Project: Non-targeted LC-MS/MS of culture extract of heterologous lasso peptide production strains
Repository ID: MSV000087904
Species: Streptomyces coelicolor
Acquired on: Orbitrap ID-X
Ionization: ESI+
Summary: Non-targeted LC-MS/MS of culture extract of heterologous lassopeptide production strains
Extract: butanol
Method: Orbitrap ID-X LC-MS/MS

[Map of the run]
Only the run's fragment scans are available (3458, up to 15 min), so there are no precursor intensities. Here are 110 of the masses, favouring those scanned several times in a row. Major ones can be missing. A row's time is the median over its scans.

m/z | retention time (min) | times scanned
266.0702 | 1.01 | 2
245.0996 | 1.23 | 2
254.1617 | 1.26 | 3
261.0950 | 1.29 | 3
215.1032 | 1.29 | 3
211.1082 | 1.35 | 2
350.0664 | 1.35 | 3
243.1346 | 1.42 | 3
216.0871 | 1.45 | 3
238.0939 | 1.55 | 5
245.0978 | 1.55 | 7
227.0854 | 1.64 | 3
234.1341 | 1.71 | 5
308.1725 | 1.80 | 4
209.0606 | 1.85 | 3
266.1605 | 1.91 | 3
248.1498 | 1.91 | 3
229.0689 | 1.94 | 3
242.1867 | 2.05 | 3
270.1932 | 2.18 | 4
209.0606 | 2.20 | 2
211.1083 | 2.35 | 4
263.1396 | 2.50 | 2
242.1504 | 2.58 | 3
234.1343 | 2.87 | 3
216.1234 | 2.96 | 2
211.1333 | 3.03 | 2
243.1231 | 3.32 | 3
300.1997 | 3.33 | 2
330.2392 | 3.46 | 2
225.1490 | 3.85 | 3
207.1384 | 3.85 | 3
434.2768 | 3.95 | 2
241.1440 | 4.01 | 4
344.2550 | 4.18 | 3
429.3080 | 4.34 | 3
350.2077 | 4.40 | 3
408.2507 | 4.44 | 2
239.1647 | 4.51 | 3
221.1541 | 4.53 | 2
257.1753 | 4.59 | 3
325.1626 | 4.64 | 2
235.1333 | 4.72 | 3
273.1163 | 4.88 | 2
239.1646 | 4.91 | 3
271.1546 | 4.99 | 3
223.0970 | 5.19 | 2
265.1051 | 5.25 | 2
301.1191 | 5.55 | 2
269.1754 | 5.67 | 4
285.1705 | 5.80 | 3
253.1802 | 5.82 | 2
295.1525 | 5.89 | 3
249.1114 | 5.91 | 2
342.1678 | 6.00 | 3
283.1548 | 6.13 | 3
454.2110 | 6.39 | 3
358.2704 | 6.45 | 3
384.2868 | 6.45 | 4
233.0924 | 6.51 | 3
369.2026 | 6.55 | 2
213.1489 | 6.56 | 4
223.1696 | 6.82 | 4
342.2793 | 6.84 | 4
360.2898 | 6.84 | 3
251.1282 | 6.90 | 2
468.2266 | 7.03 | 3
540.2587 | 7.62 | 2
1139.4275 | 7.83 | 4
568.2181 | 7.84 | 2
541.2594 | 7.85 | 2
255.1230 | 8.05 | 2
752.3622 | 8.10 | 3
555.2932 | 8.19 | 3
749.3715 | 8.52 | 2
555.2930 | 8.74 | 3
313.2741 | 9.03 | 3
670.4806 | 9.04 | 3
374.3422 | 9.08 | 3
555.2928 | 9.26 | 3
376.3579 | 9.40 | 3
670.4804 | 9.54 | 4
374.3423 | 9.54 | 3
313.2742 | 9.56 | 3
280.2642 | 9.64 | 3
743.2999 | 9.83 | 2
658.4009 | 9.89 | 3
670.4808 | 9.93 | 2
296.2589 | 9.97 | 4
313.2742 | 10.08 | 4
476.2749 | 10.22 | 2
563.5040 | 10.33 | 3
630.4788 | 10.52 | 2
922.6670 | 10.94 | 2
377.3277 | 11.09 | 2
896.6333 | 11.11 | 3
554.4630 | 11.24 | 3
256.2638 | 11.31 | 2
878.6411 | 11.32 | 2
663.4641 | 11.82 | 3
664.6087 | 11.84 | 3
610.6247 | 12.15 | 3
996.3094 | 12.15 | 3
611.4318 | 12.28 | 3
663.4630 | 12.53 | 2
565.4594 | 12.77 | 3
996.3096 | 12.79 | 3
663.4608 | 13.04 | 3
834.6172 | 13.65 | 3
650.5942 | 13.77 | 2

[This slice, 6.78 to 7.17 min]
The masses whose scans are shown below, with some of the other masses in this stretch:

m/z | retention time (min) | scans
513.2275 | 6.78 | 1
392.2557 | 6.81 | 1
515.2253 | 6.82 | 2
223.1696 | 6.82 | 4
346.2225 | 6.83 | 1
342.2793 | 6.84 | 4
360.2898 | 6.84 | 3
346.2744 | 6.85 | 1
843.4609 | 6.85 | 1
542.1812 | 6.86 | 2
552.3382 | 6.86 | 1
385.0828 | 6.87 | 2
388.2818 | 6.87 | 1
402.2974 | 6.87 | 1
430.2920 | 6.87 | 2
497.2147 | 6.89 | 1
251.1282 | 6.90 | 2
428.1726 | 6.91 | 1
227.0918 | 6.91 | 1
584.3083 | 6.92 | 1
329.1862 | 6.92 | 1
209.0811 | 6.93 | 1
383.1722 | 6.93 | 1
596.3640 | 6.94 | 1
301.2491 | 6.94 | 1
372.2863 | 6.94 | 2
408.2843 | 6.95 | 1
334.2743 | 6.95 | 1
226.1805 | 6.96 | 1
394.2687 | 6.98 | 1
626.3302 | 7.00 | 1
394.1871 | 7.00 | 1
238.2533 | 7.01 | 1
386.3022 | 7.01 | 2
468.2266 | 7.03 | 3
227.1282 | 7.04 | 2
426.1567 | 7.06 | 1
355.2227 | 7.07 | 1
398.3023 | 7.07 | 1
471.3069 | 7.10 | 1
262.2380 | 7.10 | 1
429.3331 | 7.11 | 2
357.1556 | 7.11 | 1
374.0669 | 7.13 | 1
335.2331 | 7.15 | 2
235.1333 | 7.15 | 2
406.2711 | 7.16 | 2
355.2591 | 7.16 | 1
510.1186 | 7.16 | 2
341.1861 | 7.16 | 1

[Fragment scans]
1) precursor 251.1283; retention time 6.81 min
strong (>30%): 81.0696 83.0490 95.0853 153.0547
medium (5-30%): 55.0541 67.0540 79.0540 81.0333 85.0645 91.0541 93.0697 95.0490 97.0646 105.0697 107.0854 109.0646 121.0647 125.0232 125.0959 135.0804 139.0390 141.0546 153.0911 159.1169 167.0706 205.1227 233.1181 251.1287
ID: Ion C14H19O4+, likely [M+H]+ of C14H18O4; structure open. Confidence 0.72.
Peak formulas, by exact mass: 55.0541 = C4H7+ | 67.0540 = C5H7+ | 79.0540 = C6H7+ | 81.0333 = C5H5O+ | 81.0696 = C6H9+ | 83.0490 = C5H7O+ | 85.0645 = C5H9O+ | 91.0541 = C7H7+ | 93.0697 = C7H9+ | 95.0490 = C6H7O+ | 95.0853 = C7H11+ | 97.0646 = C6H9O+ | 105.0697 = C8H9+ | 107.0854 = C8H11+ | 109.0646 = C7H9O+ | 121.0647 = C8H9O+ | 125.0232 = C6H5O3+ | 125.0959 = C8H13O+ | 135.0804 = C9H11O+ | 139.0390 = C7H7O3+ | 141.0546 = C7H9O3+ | 153.0547 = C8H9O3+ (loss of C6H10O) | 153.0911 = C9H13O2+ (loss of C5H6O2) | 159.1169 = C12H15+ (loss of C2H4O4) | 167.0706 = C9H11O3+ (loss of C5H8O) | 205.1227 = C13H17O2+ (loss of CH2O2) | 233.1181 = C14H17O3+ (loss of H2O) | 251.1287 = precursor

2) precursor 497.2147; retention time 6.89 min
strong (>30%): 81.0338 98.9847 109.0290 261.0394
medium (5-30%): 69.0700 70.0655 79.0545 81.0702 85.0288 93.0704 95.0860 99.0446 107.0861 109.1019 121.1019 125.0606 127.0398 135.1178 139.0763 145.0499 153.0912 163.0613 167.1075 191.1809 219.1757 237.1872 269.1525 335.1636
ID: By mass alone: 153.0912 C9H13O2+, 109.0290 C6H5O2+, 107.0861 C8H11+, 99.0446 C5H7O2+, 95.0860 C7H11+, 93.0704 C7H9+, 85.0288 C4H5O2+, 81.0702 C6H9+, 81.0338 C5H5O+, 79.0545 C6H7+, 70.0655 C4H8N+, 69.0700 C5H9+. No formula scored well. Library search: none.

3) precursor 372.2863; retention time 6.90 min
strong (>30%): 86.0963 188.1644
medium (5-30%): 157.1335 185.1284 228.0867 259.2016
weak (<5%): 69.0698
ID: Ion C19H38N3O4+, likely [M+H]+ of C19H37N3O4; structure open. Confidence 0.98.
Peak formulas, by exact mass: 86.0963 = C5H12N+ | 157.1335 = C8H17N2O+ | 185.1284 = C9H17N2O2+ | 188.1644 = C10H22NO2+ | 259.2016 = C13H27N2O3+

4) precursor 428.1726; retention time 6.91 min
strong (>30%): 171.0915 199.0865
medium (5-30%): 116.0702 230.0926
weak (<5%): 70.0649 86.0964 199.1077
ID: Ion C24H22N5O3+, likely [M+H]+ of C24H21N5O3; structure open. Confidence 0.95.
Peak formulas, by exact mass: 86.0964 = C5H12N+ | 116.0702 = C5H10NO2+ | 171.0915 = C11H11N2+ | 199.0865 = C12H11N2O+ | 230.0926 = C12H12N3O2+

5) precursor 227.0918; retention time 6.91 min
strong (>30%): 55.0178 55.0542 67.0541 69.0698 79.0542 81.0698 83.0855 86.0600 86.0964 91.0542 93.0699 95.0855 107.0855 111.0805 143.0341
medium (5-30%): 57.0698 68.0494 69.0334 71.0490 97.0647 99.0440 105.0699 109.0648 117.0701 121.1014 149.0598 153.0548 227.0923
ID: By mass alone: 153.0548 C8H9O3+, 121.1014 C9H13+, 117.0701 C9H9+, 111.0805 C7H11O+, 109.0648 C7H9O+, 107.0855 C8H11+, 105.0699 C8H9+, 99.0440 C5H7O2+, 97.0647 C6H9O+, 95.0855 C7H11+, 93.0699 C7H9+, 91.0542 C7H7+, 86.0600 C4H8NO+, 83.0855 C6H11+, 81.0698 C6H9+, 79.0542 C6H7+, 71.0490 C4H7O+, 69.0698 C5H9+, 69.0334 C4H5O+, 68.0494 C4H6N+, 67.0541 C5H7+, 57.0698 C4H9+, 55.0542 C4H7+, 55.0178 C3H3O+. No formula scored well. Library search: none.

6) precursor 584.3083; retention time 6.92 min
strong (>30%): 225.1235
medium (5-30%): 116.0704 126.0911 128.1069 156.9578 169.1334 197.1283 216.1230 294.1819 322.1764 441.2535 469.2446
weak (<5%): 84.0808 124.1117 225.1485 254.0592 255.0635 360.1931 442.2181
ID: Ion formula probably C29H46NO11+. This scan alone may not settle the call. Some main peaks are unassigned, so the spectrum may be mixed.

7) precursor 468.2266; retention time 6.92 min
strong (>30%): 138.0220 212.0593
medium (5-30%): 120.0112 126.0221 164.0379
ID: Ranked ion formulas (unconfirmed): C20H38NO9S+ 0.37. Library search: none.

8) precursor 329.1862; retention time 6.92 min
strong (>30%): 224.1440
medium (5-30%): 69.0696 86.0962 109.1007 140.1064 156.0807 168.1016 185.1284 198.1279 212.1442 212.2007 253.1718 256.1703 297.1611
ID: Ranked ion formulas (unconfirmed): C19H25N2O3+ 0.72. Top candidate: [M+H]+ of C19H24N2O3. If C19H25N2O3+: fragments: 256.1703 C17H22NO+, 224.1440 C16H18N+, 212.1442 C15H18N+, 198.1279 C14H16N+, 185.1284 C9H17N2O2+, 168.1016 C9H14NO2+, 156.0807 C11H10N+, 140.1064 C8H14NO+, 109.1007 C8H13+, 86.0962 C5H12N+, 69.0696 C5H9+. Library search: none.

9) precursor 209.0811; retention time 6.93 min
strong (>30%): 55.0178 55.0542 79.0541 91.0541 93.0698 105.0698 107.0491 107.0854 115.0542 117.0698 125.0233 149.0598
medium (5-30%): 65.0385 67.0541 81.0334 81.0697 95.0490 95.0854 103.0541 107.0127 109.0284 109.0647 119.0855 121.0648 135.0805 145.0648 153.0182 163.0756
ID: Composition C11H13O4+; not identified further. Confidence 1.00.
Peak formulas, by exact mass: 55.0178 = C3H3O+ | 55.0542 = C4H7+ | 65.0385 = C5H5+ | 67.0541 = C5H7+ | 79.0541 = C6H7+ | 81.0334 = C5H5O+ | 81.0697 = C6H9+ | 91.0541 = C7H7+ | 93.0698 = C7H9+ | 95.0490 = C6H7O+ | 95.0854 = C7H11+ | 103.0541 = C8H7+ | 105.0698 = C8H9+ | 107.0491 = C7H7O+ | 107.0854 = C8H11+ | 109.0284 = C6H5O2+ | 109.0647 = C7H9O+ | 115.0542 = C9H7+ (loss of C2H6O4) | 117.0698 = C9H9+ (loss of C2H4O4) | 119.0855 = C9H11+ (loss of C2H2O4) | 121.0648 = C8H9O+ (loss of C3H4O3) | 125.0233 = C6H5O3+ (loss of C5H8O) | 135.0805 = C9H11O+ (loss of C2H2O3) | 145.0648 = C10H9O+ (loss of CH2O2 + H2O) | 149.0598 = C9H9O2+ (loss of C2H4O2) | 153.0182 = C7H5O4+ (loss of C4H8) | 163.0756 = C10H11O2+ (loss of CH2O2)

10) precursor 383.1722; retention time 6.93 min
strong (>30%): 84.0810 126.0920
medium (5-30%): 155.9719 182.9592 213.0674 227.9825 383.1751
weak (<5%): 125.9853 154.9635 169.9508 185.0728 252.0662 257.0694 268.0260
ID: By mass alone: 126.0920 C7H12NO+, 84.0810 C5H10N+. No formula scored well. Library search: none.

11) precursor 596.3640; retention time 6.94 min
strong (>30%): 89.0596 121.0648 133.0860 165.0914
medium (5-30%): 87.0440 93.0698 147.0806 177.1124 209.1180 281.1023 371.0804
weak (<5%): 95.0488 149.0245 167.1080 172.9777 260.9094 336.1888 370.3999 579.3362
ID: [M+NH4]+ of C28H50O12, probably OCCOCCOCCOCCOCCOCCOCCOCCOCCOCCOCCOc1ccccc1. Confidence 0.76. Likely class: Phenol ethers.
Peak formulas, by exact mass: 87.0440 = C4H7O2+ | 89.0596 = C4H9O2+ | 93.0698 = C7H9+ | 121.0648 = C8H9O+ | 133.0860 = C6H13O3+ | 147.0806 = C10H11O+ | 165.0914 = C10H13O2+ | 177.1124 = C8H17O4+ | 209.1180 = C12H17O3+ | 281.1023 = C14H17O6+
Structure candidates for C28H50O12 [M+NH4]+, most likely first: OCCOCCOCCOCCOCCOCCOCCOCCOCCOCCOCCOc1ccccc1: 0.76 | something else: 0.24

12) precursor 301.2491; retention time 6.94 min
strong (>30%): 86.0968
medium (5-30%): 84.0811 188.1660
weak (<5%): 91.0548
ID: Ion C16H33N2O3+, likely [M+H]+ of C16H32N2O3; structure open. Confidence 0.98.
Peak formulas, by exact mass: 84.0811 = C5H10N+ | 86.0968 = C5H12N+ | 91.0548 = C7H7+
Structure candidates for C16H32N2O3 [M+H]+, most likely first: CCCCOC(=O)C(CC(C)C)NC(=O)C(N)CC(C)C (in silico): 0.15 | something else: 0.85

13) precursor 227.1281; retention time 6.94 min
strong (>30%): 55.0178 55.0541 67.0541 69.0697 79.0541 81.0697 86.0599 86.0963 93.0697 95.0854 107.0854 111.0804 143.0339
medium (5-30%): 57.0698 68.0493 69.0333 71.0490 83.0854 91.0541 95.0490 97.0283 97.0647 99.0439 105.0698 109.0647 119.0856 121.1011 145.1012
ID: Losses from the precursor: C5H8O4 to 95.0854, C6H10O4 to 81.0697. By mass alone: 143.0339 C6H7O4+, 121.1011 C9H13+, 119.0856 C9H11+, 111.0804 C7H11O+, 109.0647 C7H9O+, 107.0854 C8H11+, 105.0698 C8H9+, 99.0439 C5H7O2+, 97.0647 C6H9O+, 97.0283 C5H5O2+, 95.0854 C7H11+, 95.0490 C6H7O+, 93.0697 C7H9+, 91.0541 C7H7+, 86.0963 C5H12N+, 83.0854 C6H11+, 81.0697 C6H9+, 79.0541 C6H7+, 71.0490 C4H7O+, 69.0697 C5H9+, 69.0333 C4H5O+, 68.0493 C4H6N+, 67.0541 C5H7+, 57.0698 C4H9+, 55.0541 C4H7+, 55.0178 C3H3O+. No formula scored well. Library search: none.

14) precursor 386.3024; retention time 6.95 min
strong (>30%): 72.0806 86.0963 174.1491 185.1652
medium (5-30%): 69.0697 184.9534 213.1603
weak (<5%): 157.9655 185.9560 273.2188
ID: Ion C20H40N3O4+, likely [M+H]+ of C20H39N3O4; structure open. Confidence 0.96.
Peak formulas, by exact mass: 69.0697 = C5H9+ | 72.0806 = C4H10N+ | 86.0963 = C5H12N+ | 174.1491 = C9H20NO2+ | 185.1652 = C10H21N2O+ | 213.1603 = C11H21N2O2+

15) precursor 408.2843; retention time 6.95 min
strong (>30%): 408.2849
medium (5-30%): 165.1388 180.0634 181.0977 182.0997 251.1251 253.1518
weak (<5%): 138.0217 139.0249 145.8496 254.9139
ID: Elutes with scan 14, and together they fit one molecule, C20H39N3O4, as [M+H]+ there and [M+Na]+ here. The ion is then C20H39N3NaO4+.
Peak formulas, by exact mass: 165.1388 = C10H17N2+ | 180.0634 = C7H11NNaO3+ | 181.0977 = C9H13N2O2+ | 251.1251 = C12H20NaO4+ | 253.1518 = C11H22N2NaO3+ | 408.2849 = precursor

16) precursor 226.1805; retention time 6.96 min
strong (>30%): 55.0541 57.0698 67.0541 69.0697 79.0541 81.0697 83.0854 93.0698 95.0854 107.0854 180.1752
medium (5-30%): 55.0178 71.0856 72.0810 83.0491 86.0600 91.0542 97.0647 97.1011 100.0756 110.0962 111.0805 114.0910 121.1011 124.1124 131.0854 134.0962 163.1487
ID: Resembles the [M+H-H2O]+ spectrum of FA 13:1;O2 (m/z 227.1642); the precursor differs by +HN -O. That gives C13H24NO2+. Most simply O replaced by NH (such as acid to amide), position undetermined. The link is tentative.
Peak formulas, by exact mass: 55.0178 = C3H3O+ | 55.0541 = C4H7+ | 57.0698 = C4H9+ | 67.0541 = C5H7+ | 69.0697 = C5H9+ | 71.0856 = C5H11+ | 72.0810 = C4H10N+ | 79.0541 = C6H7+ | 81.0697 = C6H9+ | 83.0491 = C5H7O+ | 83.0854 = C6H11+ | 93.0698 = C7H9+ | 95.0854 = C7H11+ | 97.0647 = C6H9O+ | 97.1011 = C7H13+ | 100.0756 = C5H10NO+ | 107.0854 = C8H11+ | 110.0962 = C7H12N+ | 111.0805 = C7H11O+ | 114.0910 = C6H12NO+ | 121.1011 = C9H13+ | 124.1124 = C8H14N+ | 163.1487 = C12H19+ (loss of CH5NO2) | 180.1752 = C12H22N+ (loss of CH2O2)

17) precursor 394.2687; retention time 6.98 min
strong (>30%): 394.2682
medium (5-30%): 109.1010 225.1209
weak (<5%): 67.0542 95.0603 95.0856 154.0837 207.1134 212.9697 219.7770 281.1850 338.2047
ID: Comes out with scan 3, and the two masses fit one molecule, C19H37N3O4, as [M+H]+ there and [M+Na]+ here. So this ion is probably C19H37N3NaO4+.
Peak formulas, by exact mass: 67.0542 = C5H7+ | 95.0603 = C5H7N2+ | 95.0856 = C7H11+ | 109.1010 = C8H13+ | 154.0837 = C6H13NNaO2+ | 225.1209 = C9H18N2NaO3+ | 281.1850 = C15H25N2O3+ | 338.2047 = C15H29N3NaO4+ (loss of C4H8) | 394.2682 = precursor

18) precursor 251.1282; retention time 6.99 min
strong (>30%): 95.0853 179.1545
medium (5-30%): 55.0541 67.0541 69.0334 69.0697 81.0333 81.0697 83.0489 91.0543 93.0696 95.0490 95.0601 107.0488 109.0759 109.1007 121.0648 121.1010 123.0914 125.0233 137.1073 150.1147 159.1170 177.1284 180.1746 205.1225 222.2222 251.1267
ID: Composition C14H19O4+; not identified further. Confidence 0.95.
Peak formulas, by exact mass: 55.0541 = C4H7+ | 67.0541 = C5H7+ | 69.0334 = C4H5O+ | 69.0697 = C5H9+ | 81.0333 = C5H5O+ | 81.0697 = C6H9+ | 83.0489 = C5H7O+ | 91.0543 = C7H7+ | 93.0696 = C7H9+ | 95.0490 = C6H7O+ | 95.0853 = C7H11+ | 107.0488 = C7H7O+ | 109.1007 = C8H13+ | 121.0648 = C8H9O+ | 121.1010 = C9H13+ | 125.0233 = C6H5O3+ | 159.1170 = C12H15+ (loss of C2H4O4) | 205.1225 = C13H17O2+ (loss of CH2O2) | 251.1267 = precursor

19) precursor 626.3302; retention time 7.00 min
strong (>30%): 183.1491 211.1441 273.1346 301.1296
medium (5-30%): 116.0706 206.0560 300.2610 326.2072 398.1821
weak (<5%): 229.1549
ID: Ion C31H44N7O7+, likely [M+H]+ of C31H43N7O7; structure open. Confidence 0.81.
Peak formulas, by exact mass: 116.0706 = C5H10NO2+ | 183.1491 = C10H19N2O+ | 206.0560 = C9H8N3O3+ | 211.1441 = C11H19N2O2+ | 229.1549 = C11H21N2O3+ | 273.1346 = C14H17N4O2+ | 301.1296 = C15H17N4O3+ | 326.2072 = C16H28N3O4+ | 398.1821 = C20H24N5O4+

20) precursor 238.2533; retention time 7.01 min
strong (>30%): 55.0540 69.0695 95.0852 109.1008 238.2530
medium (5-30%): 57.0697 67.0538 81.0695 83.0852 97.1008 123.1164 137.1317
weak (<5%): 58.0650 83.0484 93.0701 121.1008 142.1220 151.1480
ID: Composition C16H32N+; not identified further. Confidence 1.00.
Peak formulas, by exact mass: 55.0540 = C4H7+ | 57.0697 = C4H9+ | 58.0650 = C3H8N+ | 67.0538 = C5H7+ | 69.0695 = C5H9+ | 81.0695 = C6H9+ | 83.0852 = C6H11+ | 93.0701 = C7H9+ | 95.0852 = C7H11+ | 97.1008 = C7H13+ | 109.1008 = C8H13+ | 121.1008 = C9H13+ | 123.1164 = C9H15+ | 137.1317 = C10H17+ | 151.1480 = C11H19+ (loss of C5H13N) | 238.2530 = precursor

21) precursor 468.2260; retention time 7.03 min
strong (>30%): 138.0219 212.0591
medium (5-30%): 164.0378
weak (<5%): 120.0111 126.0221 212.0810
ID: No formula scored well. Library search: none.

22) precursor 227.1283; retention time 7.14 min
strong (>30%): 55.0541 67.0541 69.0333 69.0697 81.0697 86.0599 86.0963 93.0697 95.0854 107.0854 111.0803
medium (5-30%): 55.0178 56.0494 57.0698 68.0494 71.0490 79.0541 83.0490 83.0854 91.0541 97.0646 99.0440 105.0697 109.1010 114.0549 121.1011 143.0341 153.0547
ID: Losses from the precursor: C5H8O4 to 95.0854, C6H10O4 to 81.0697. By mass alone: 153.0547 C8H9O3+, 143.0341 C6H7O4+, 121.1011 C9H13+, 111.0803 C7H11O+, 109.1010 C8H13+, 107.0854 C8H11+, 105.0697 C8H9+, 99.0440 C5H7O2+, 97.0646 C6H9O+, 95.0854 C7H11+, 93.0697 C7H9+, 91.0541 C7H7+, 86.0963 C5H12N+, 83.0854 C6H11+, 83.0490 C5H7O+, 81.0697 C6H9+, 79.0541 C6H7+, 71.0490 C4H7O+, 69.0697 C5H9+, 69.0333 C4H5O+, 68.0494 C4H6N+, 67.0541 C5H7+, 57.0698 C4H9+, 56.0494 C3H6N+, 55.0541 C4H7+, 55.0178 C3H3O+. No formula scored well. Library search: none.

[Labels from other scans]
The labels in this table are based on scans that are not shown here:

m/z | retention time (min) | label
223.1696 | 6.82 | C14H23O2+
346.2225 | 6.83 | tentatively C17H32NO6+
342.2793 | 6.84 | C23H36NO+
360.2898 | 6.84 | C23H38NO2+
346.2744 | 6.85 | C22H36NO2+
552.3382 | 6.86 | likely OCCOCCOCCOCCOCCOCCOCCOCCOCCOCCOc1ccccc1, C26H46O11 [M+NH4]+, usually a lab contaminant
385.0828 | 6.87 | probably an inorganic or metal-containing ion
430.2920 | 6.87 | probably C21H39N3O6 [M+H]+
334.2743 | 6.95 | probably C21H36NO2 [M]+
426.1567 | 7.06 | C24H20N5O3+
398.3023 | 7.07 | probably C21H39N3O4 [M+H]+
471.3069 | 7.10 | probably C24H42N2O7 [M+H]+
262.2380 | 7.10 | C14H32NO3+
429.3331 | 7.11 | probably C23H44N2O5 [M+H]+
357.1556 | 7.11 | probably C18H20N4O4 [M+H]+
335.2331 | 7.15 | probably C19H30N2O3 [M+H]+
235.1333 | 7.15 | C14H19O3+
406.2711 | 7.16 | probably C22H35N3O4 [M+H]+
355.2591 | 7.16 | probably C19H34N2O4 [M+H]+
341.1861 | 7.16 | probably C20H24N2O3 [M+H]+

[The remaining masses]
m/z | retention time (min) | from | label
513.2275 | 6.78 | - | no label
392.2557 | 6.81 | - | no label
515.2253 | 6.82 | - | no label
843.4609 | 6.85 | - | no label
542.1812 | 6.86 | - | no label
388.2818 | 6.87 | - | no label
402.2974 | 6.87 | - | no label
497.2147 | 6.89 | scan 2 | no label
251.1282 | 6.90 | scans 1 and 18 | probably C14H18O4 [M+H]+
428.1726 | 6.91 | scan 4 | probably C24H21N5O3 [M+H]+
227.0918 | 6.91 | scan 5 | no label
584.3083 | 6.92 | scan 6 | tentatively C29H46NO11+ (the spectrum may be mixed)
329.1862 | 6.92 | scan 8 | no label
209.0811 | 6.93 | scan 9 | C11H13O4+
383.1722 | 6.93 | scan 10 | no label
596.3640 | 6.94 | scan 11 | likely OCCOCCOCCOCCOCCOCCOCCOCCOCCOCCOCCOc1ccccc1, C28H50O12 [M+NH4]+, usually a lab contaminant
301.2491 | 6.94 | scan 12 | probably C16H32N2O3 [M+H]+
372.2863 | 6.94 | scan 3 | probably C19H37N3O4 [M+H]+
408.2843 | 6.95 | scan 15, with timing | probably [M+Na]+ of the molecule that gives 386.3022 (C20H39N3O4)
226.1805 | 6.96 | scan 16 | C13H24NO2+
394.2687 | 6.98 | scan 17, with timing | probably [M+Na]+ of the molecule that gives 372.2863 (C19H37N3O4)
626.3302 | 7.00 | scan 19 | probably C31H43N7O7 [M+H]+
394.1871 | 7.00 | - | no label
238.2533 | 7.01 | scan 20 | C16H32N+
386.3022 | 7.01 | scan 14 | probably C20H39N3O4 [M+H]+
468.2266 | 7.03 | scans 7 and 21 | no label
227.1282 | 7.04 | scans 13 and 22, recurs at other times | no label (perhaps background, or a peak's tail)
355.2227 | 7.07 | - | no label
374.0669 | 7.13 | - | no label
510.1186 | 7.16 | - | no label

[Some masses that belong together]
- At 6.94 min, 2 masses probably come from one molecule, C19H37N3O4: 372.2863 [M+H]+ and 394.2687 [M+Na]+.
- At 7.01 min, 2 masses probably come from one molecule, C20H39N3O4: 386.3022 [M+H]+ and 408.2843 [M+Na]+.